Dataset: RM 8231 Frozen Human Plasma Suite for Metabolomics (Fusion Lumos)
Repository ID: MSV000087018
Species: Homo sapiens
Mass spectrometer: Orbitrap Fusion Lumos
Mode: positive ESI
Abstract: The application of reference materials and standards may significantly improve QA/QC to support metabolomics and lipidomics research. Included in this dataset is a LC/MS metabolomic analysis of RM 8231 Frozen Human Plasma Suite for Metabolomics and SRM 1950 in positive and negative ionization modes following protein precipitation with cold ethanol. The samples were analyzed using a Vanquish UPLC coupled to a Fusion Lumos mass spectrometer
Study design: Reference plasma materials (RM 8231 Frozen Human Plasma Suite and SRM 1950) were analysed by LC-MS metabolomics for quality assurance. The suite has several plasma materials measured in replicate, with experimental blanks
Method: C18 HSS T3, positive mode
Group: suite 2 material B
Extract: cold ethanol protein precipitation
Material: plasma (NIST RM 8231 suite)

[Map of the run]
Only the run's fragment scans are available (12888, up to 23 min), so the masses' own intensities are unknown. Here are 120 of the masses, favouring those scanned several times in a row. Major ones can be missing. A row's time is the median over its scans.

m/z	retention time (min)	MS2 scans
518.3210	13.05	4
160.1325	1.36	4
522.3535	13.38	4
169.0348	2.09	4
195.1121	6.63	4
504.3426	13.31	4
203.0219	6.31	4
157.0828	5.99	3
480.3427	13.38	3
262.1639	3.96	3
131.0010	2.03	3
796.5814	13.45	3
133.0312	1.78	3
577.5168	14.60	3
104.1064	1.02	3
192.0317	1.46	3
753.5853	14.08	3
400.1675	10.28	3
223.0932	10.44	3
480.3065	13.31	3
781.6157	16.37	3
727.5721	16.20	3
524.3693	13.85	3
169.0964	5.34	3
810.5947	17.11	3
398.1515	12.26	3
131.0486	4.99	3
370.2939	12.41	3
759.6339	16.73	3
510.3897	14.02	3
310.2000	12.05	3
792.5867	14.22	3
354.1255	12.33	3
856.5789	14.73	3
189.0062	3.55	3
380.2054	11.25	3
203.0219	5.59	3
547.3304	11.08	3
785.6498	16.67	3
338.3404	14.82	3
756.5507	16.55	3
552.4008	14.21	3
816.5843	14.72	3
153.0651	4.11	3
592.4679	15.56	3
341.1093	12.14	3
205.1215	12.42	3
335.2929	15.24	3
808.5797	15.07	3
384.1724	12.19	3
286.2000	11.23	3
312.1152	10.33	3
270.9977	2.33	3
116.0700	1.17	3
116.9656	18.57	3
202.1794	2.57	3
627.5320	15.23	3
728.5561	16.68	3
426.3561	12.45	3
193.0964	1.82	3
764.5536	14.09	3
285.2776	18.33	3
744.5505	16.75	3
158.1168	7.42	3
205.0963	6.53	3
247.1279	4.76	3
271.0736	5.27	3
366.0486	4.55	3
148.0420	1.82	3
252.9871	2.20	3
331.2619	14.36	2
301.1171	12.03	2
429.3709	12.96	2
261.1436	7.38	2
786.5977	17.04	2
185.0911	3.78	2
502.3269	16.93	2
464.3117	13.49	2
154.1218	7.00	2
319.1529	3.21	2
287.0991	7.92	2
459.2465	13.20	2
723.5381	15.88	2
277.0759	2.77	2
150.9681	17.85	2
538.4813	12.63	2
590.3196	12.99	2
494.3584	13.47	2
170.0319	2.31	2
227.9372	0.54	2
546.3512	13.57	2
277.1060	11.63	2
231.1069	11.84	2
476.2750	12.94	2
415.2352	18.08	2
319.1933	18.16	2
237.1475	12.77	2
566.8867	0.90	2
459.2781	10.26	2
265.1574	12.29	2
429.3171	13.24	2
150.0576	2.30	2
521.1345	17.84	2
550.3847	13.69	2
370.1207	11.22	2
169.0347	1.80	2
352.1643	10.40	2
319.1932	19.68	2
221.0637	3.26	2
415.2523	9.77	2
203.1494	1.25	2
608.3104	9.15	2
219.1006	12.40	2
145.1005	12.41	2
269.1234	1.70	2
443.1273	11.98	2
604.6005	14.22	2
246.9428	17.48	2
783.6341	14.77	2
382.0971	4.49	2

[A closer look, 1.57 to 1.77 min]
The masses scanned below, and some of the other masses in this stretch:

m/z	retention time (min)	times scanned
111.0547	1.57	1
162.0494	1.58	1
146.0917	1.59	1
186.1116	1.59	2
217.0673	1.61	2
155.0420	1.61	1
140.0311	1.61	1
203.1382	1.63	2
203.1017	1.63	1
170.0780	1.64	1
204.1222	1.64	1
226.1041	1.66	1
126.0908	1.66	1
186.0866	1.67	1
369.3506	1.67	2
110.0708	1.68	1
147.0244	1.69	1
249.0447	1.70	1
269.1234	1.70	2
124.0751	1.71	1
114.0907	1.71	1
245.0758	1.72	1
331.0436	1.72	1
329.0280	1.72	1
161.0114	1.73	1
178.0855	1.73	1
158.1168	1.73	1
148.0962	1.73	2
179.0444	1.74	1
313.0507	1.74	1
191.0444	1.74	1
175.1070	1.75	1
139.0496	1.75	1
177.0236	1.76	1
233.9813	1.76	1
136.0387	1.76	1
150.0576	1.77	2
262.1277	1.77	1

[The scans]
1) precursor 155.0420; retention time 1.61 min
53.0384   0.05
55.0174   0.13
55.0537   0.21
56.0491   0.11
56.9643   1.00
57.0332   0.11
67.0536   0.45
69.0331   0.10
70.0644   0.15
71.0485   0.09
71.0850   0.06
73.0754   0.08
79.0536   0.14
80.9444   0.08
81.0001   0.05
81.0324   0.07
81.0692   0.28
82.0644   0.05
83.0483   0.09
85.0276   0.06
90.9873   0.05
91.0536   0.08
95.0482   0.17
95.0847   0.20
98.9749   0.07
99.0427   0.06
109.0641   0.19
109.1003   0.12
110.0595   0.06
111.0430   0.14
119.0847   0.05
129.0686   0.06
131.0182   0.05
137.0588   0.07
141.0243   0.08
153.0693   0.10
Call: Low-mass fragments fit 85.0276 C4H5O2+, 57.0332 C3H5O+, 56.0491 C3H6N+, 55.0174 C3H3O+. No formula scored well. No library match.

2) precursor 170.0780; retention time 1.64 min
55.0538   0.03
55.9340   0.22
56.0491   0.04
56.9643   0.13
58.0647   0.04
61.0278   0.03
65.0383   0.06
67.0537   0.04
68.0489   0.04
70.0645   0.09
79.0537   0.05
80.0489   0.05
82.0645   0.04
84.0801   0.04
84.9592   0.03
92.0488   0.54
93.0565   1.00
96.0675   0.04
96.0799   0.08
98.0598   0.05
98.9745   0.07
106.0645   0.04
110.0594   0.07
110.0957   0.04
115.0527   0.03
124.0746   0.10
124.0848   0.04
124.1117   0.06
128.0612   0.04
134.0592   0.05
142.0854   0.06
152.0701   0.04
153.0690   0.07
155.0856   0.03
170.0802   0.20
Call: Ion C8H12NO3+, likely [M+H]+ of C8H11NO3; structure open.
Peak assignments: m/z 56.0491 C3H6N+; m/z 65.0383 C5H5+; m/z 67.0537 C5H7+; m/z 70.0645 C4H8N+; m/z 79.0537 C6H7+ (loss of C2H5NO3); m/z 80.0489 C5H6N+ (loss of C3H6O3); m/z 82.0645 C5H8N+ (loss of C3H4O3); m/z 92.0488 C6H6N+ (loss of C2H6O3); m/z 93.0565 C6H7N+•; m/z 96.0799 C6H10N+ (loss of C2H2O3); m/z 98.0598 C5H8NO+ (loss of C3H4O2); m/z 106.0645 C7H8N+ (loss of CH2O2 + H2O); m/z 110.0594 C6H8NO+ (loss of C2H4O2); m/z 124.0746 C7H10NO+ (loss of CH2O2); m/z 134.0592 C8H8NO+ (loss of 2 H2O); m/z 142.0854 C7H12NO2+ (loss of CO); m/z 170.0802 precursor

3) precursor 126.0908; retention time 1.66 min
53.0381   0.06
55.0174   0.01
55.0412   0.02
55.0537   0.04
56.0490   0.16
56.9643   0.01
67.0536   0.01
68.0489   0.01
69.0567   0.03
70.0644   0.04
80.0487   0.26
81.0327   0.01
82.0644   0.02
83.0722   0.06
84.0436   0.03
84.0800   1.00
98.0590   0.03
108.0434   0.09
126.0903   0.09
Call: Composition C7H12NO+; not identified further.
Peak assignments: m/z 53.0381 C4H5+ (loss of C3H7NO); m/z 55.0537 C4H7+ (loss of C3H5NO); m/z 56.0490 C3H6N+ (loss of C4H6O); m/z 80.0487 C5H6N+ (loss of C2H6O); m/z 84.0800 C5H10N+ (loss of C2H2O); m/z 126.0903 precursor

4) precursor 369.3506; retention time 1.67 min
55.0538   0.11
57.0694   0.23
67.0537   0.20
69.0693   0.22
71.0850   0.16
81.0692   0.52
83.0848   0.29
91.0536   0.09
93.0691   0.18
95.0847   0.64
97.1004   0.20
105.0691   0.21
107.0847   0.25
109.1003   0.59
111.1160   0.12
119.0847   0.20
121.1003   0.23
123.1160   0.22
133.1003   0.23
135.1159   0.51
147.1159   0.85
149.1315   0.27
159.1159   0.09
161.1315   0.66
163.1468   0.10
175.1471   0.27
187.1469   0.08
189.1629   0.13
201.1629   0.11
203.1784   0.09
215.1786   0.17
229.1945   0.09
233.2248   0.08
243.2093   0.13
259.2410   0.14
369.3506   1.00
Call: Composition C27H45+; not identified further.
Peak assignments: m/z 55.0538 C4H7+; m/z 57.0694 C4H9+; m/z 67.0537 C5H7+; m/z 69.0693 C5H9+; m/z 71.0850 C5H11+; m/z 81.0692 C6H9+; m/z 83.0848 C6H11+; m/z 91.0536 C7H7+; m/z 93.0691 C7H9+; m/z 95.0847 C7H11+; m/z 97.1004 C7H13+; m/z 105.0691 C8H9+; m/z 107.0847 C8H11+; m/z 109.1003 C8H13+; m/z 111.1160 C8H15+; m/z 119.0847 C9H11+; m/z 121.1003 C9H13+; m/z 123.1160 C9H15+; m/z 133.1003 C10H13+; m/z 135.1159 C10H15+; m/z 147.1159 C11H15+; m/z 149.1315 C11H17+; m/z 159.1159 C12H15+; m/z 161.1315 C12H17+; m/z 163.1468 C12H19+; m/z 175.1471 C13H19+; m/z 187.1469 C14H19+; m/z 189.1629 C14H21+; m/z 201.1629 C15H21+; m/z 203.1784 C15H23+; m/z 215.1786 C16H23+; m/z 233.2248 C17H29+; m/z 243.2093 C18H27+; m/z 259.2410 C19H31+; m/z 369.3506 precursor

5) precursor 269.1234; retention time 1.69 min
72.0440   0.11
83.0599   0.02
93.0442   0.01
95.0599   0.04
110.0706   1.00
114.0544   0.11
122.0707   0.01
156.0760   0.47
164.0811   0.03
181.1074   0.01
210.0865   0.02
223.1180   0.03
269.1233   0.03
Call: N-Acetyl-L-carnosine, C11H16N4O4, [M+H]+, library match (level 2). SMILES CC(=O)NCCC(=O)NC(Cc1cnc[nH]1)C(=O)O. Compound class: Organic acids and derivatives > Peptidomimetics.
Peak assignments: m/z 72.0440 C3H6NO+; m/z 83.0599 C4H7N2+ from *Cc1cnc[nH]1; m/z 93.0442 C5H5N2+; m/z 95.0599 C5H7N2+; m/z 110.0706 C5H8N3+ histidine immonium; m/z 114.0544 C5H8NO2+ from *C(=O)CCNC(C)=O; m/z 122.0707 C6H8N3+; m/z 156.0760 C6H10N3O2+ from *NC(Cc1cnc[nH]1)C(=O)O; m/z 164.0811 C8H10N3O+; m/z 181.1074 C8H13N4O+ (loss of C3H4O3); m/z 210.0865 C9H12N3O3+ from *CCC(=O)NC(Cc1cnc[nH]1)C(=O)O; m/z 223.1180 C10H15N4O2+ (loss of CH2O2); m/z 269.1233 precursor

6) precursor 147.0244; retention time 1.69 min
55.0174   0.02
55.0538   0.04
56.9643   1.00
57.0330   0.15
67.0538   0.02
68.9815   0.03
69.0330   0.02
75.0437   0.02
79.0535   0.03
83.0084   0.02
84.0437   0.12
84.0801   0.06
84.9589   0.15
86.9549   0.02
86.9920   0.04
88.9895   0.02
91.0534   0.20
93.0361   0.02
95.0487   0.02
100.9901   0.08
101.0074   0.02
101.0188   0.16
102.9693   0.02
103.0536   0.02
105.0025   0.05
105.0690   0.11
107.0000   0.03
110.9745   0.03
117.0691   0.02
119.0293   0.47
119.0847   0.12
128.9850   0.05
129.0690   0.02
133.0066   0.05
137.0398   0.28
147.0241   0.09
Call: Precursor loses CO to 119.0293, CH2O2 to 101.0188. No formula scored well. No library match.

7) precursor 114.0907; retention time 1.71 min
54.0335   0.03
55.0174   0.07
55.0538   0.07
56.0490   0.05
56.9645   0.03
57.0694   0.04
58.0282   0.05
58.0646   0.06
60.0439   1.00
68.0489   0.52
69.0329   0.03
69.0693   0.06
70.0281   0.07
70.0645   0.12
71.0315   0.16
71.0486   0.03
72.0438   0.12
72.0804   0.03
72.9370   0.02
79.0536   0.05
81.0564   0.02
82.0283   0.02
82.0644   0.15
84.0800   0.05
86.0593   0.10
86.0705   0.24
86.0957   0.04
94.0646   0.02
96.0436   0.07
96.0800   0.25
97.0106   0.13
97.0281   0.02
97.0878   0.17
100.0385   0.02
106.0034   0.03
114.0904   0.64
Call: Composition C6H12NO+; not identified further.
Peak assignments: m/z 55.0174 C3H3O+ (loss of C3H9N); m/z 55.0538 C4H7+ (loss of C2H5NO); m/z 56.0490 C3H6N+ (loss of C3H6O); m/z 57.0694 C4H9+ (loss of C2H3NO); m/z 58.0282 C2H4NO+ (loss of C4H8); m/z 58.0646 C3H8N+ (loss of C3H4O); m/z 60.0439 C2H6NO+ (loss of C4H6); m/z 68.0489 C4H6N+ (loss of C2H6O); m/z 69.0693 C5H9+ (loss of CH3NO); m/z 70.0281 C3H4NO+ (loss of C3H8); m/z 70.0645 C4H8N+ (loss of C2H4O); m/z 72.0438 C3H6NO+ (loss of C3H6); m/z 79.0536 C6H7+ (loss of H2O + NH3); m/z 82.0644 C5H8N+ (loss of CH4O); m/z 84.0800 C5H10N+ (loss of CH2O); m/z 86.0593 C4H8NO+ (loss of C2H4); m/z 96.0800 C6H10N+ (loss of H2O); m/z 114.0904 precursor

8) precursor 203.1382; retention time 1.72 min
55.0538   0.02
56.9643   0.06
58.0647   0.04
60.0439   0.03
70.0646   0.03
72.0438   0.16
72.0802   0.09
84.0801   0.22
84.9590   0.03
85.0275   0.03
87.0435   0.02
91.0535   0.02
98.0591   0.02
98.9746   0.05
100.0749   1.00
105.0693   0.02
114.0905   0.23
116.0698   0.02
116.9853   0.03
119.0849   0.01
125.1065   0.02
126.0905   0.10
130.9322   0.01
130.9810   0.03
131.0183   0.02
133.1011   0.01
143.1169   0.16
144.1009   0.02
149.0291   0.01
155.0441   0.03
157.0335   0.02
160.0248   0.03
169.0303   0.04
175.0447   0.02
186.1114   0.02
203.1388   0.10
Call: Composition C9H19N2O3+; not identified further. This scan alone may not settle the call.
Peak assignments: m/z 58.0647 C3H8N+; m/z 72.0438 C3H6NO+; m/z 72.0802 C4H10N+; m/z 84.0801 C5H10N+; m/z 100.0749 C5H10NO+; m/z 114.0905 C6H12NO+ (loss of C3H7NO2); m/z 126.0905 C7H12NO+ (loss of C2H7NO2); m/z 143.1169 C7H15N2O+ (loss of C2H4O2); m/z 203.1388 precursor

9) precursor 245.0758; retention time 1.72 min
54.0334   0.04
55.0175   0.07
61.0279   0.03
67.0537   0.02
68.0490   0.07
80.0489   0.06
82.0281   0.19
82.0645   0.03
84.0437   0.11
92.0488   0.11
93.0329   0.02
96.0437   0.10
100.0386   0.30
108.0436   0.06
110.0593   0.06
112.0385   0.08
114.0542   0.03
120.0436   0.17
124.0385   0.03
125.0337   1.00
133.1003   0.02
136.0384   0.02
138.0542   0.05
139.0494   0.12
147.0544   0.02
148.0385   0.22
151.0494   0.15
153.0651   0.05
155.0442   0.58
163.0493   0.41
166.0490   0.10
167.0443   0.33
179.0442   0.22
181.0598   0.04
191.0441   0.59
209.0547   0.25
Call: Pseudouridine, C9H12N2O6, [M+H]+, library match (level 2). SMILES O=c1[nH]cc(C2OC(CO)C(O)C2O)c(=O)[nH]1.
Peak assignments: m/z 54.0334 C3H4N+; m/z 55.0175 C3H3O+; m/z 61.0279 C2H5O2+; m/z 68.0490 C4H6N+; m/z 80.0489 C5H6N+; m/z 82.0281 C4H4NO+; m/z 82.0645 C5H8N+; m/z 84.0437 C4H6NO+; m/z 92.0488 C6H6N+; m/z 96.0437 C5H6NO+; m/z 108.0436 C6H6NO+; m/z 110.0593 C6H8NO+; m/z 112.0385 C5H6NO2+; m/z 120.0436 C7H6NO+; m/z 124.0385 C6H6NO2+; m/z 125.0337 C5H5N2O2+; m/z 136.0384 C7H6NO2+; m/z 138.0542 C7H8NO2+; m/z 139.0494 C6H7N2O2+; m/z 148.0385 C8H6NO2+; m/z 151.0494 C7H7N2O2+ (loss of C2H6O4); m/z 155.0442 C6H7N2O3+ (loss of C3H6O3); m/z 163.0493 C8H7N2O2+; m/z 166.0490 C8H8NO3+ (loss of CH5NO3); m/z 167.0443 C7H7N2O3+ (loss of C2H6O3); m/z 179.0442 C8H7N2O3+; m/z 181.0598 C8H9N2O3+ (loss of CH2O2 + H2O); m/z 191.0441 C9H7N2O3+ (loss of 3 H2O)

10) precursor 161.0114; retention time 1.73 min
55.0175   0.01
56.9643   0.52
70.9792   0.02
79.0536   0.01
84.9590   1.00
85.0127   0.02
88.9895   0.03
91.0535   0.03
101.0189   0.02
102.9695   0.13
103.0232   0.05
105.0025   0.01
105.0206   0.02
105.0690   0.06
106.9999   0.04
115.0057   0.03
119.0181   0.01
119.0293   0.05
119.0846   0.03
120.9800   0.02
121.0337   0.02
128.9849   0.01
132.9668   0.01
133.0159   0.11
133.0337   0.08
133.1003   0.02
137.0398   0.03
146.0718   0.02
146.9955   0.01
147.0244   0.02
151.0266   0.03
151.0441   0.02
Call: Likely metal adduct ion.

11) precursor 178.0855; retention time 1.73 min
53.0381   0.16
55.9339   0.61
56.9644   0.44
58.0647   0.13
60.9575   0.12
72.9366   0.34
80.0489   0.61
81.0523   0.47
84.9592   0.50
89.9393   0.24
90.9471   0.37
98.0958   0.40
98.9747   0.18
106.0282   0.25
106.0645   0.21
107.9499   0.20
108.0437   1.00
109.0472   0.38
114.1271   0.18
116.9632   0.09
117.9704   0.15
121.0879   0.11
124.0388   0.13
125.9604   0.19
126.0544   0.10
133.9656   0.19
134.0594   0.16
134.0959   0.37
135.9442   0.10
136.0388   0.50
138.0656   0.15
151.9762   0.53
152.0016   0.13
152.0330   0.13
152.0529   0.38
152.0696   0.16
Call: Ion C10H12NO2+, likely [M+H]+ of C10H11NO2; structure open. Some main peaks are unassigned, so the spectrum may be mixed.

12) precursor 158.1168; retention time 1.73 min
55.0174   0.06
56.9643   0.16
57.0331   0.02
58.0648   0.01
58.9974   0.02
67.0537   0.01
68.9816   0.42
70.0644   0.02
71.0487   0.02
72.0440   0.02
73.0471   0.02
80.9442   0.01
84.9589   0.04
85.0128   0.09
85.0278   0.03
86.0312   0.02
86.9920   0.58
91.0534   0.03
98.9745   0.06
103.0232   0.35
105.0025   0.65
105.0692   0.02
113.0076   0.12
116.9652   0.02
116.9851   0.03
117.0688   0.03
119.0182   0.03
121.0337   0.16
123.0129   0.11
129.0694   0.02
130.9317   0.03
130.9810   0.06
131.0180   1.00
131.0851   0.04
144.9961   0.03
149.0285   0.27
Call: Composition C8H16NO2+; not identified further. This scan alone may not settle the call. Some main peaks are unassigned, so the spectrum may be mixed.

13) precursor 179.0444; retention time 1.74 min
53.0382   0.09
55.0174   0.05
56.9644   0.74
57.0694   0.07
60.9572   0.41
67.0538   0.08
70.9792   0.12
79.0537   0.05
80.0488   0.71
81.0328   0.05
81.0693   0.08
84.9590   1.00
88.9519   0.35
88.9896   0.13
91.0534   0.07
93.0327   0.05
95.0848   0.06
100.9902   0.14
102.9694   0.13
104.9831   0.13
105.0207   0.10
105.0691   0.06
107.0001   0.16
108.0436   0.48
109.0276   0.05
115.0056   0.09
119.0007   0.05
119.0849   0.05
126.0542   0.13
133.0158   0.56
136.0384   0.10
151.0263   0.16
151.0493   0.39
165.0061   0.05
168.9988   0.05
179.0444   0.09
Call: Ion formula probably C8H7N2O3+. This spectrum alone may not be enough to confirm it. Some main peaks are unassigned, so the spectrum may be mixed.

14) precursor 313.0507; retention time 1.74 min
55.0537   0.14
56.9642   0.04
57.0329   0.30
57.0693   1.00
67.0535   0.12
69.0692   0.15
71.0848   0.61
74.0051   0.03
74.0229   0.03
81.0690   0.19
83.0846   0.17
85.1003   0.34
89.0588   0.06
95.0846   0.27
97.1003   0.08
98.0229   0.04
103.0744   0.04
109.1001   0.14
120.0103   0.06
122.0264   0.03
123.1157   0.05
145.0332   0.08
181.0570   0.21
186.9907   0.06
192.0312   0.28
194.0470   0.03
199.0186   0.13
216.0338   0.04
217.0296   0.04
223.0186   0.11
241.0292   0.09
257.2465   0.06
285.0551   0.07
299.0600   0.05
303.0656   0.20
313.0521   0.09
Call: Ion formula probably C12H14ClN4O2S+. This spectrum alone may not be enough to confirm it.
Structure candidates for C12H13ClN4O2S [M+H]+, most likely first: 0.39 Cc1cc(C)nc(NS(=O)(=O)c2ccc(N)c(Cl)c2)n1; 0.03 Cc1cc(C)nc(NS(=O)(=O)c2ccc(N)cc2Cl)n1; 0.58 something else
Peak assignments: m/z 55.0537 C4H7+; m/z 57.0329 C3H5O+; m/z 57.0693 C4H9+; m/z 67.0535 C5H7+; m/z 69.0692 C5H9+; m/z 71.0848 C5H11+; m/z 81.0690 C6H9+; m/z 83.0846 C6H11+; m/z 95.0846 C7H11+; m/z 98.0229 C4H4NO2+; m/z 109.1001 C8H13+; m/z 120.0103 C3H6NO2S+; m/z 192.0312 C9H7ClN3+; m/z 241.0292 C9H10ClN4S+ (loss of C3H4O2); m/z 285.0551 C11H14ClN4OS+ (loss of CO); m/z 313.0521 precursor

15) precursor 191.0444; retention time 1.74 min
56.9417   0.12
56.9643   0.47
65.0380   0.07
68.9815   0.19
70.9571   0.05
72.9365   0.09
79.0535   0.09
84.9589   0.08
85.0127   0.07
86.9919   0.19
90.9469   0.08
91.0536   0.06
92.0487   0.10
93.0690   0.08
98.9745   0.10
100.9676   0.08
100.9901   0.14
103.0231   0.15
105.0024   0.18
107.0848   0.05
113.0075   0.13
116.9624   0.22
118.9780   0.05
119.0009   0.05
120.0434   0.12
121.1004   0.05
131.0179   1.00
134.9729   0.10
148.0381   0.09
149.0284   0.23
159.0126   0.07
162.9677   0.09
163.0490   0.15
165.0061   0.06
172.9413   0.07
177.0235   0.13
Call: Ion formula probably C9H7N2O3+. Some main peaks are unassigned, so the spectrum may be mixed.

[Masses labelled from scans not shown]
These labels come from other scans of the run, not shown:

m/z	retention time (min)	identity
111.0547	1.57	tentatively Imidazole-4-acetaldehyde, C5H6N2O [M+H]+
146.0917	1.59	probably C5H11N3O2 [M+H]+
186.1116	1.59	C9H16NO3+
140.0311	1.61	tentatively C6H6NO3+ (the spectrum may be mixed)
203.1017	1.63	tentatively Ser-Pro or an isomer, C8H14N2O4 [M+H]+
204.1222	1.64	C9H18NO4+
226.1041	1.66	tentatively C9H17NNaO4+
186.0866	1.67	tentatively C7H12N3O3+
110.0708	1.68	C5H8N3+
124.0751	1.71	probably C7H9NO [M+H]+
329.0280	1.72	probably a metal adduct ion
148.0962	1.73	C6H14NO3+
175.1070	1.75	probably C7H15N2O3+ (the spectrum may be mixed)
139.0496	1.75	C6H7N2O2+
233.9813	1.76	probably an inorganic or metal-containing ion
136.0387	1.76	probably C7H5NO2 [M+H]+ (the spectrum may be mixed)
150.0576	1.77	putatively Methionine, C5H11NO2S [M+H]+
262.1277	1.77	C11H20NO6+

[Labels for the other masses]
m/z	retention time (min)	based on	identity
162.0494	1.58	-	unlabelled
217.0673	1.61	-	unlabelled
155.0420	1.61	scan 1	unlabelled
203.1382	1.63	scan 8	probably C9H19N2O3+
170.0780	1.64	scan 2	probably C8H11NO3 [M+H]+
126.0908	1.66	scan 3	C7H12NO+
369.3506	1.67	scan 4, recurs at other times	C27H45+ (perhaps background, or a peak's tail)
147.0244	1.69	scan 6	unlabelled
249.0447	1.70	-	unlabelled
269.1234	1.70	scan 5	putatively N-Acetyl-L-carnosine, C11H16N4O4 [M+H]+
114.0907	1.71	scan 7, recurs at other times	C6H12NO+ (perhaps background, or a peak's tail)
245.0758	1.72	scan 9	putatively Pseudouridine, C9H12N2O6 [M+H]+
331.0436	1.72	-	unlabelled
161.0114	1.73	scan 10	probably a metal adduct ion
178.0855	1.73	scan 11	probably C10H11NO2 [M+H]+ (the spectrum may be mixed)
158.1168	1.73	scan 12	probably C8H16NO2+ (the spectrum may be mixed)
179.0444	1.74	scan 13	tentatively C8H7N2O3+ (the spectrum may be mixed)
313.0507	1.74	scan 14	tentatively C12H14ClN4O2S+
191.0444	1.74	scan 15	tentatively C9H7N2O3+ (the spectrum may be mixed)
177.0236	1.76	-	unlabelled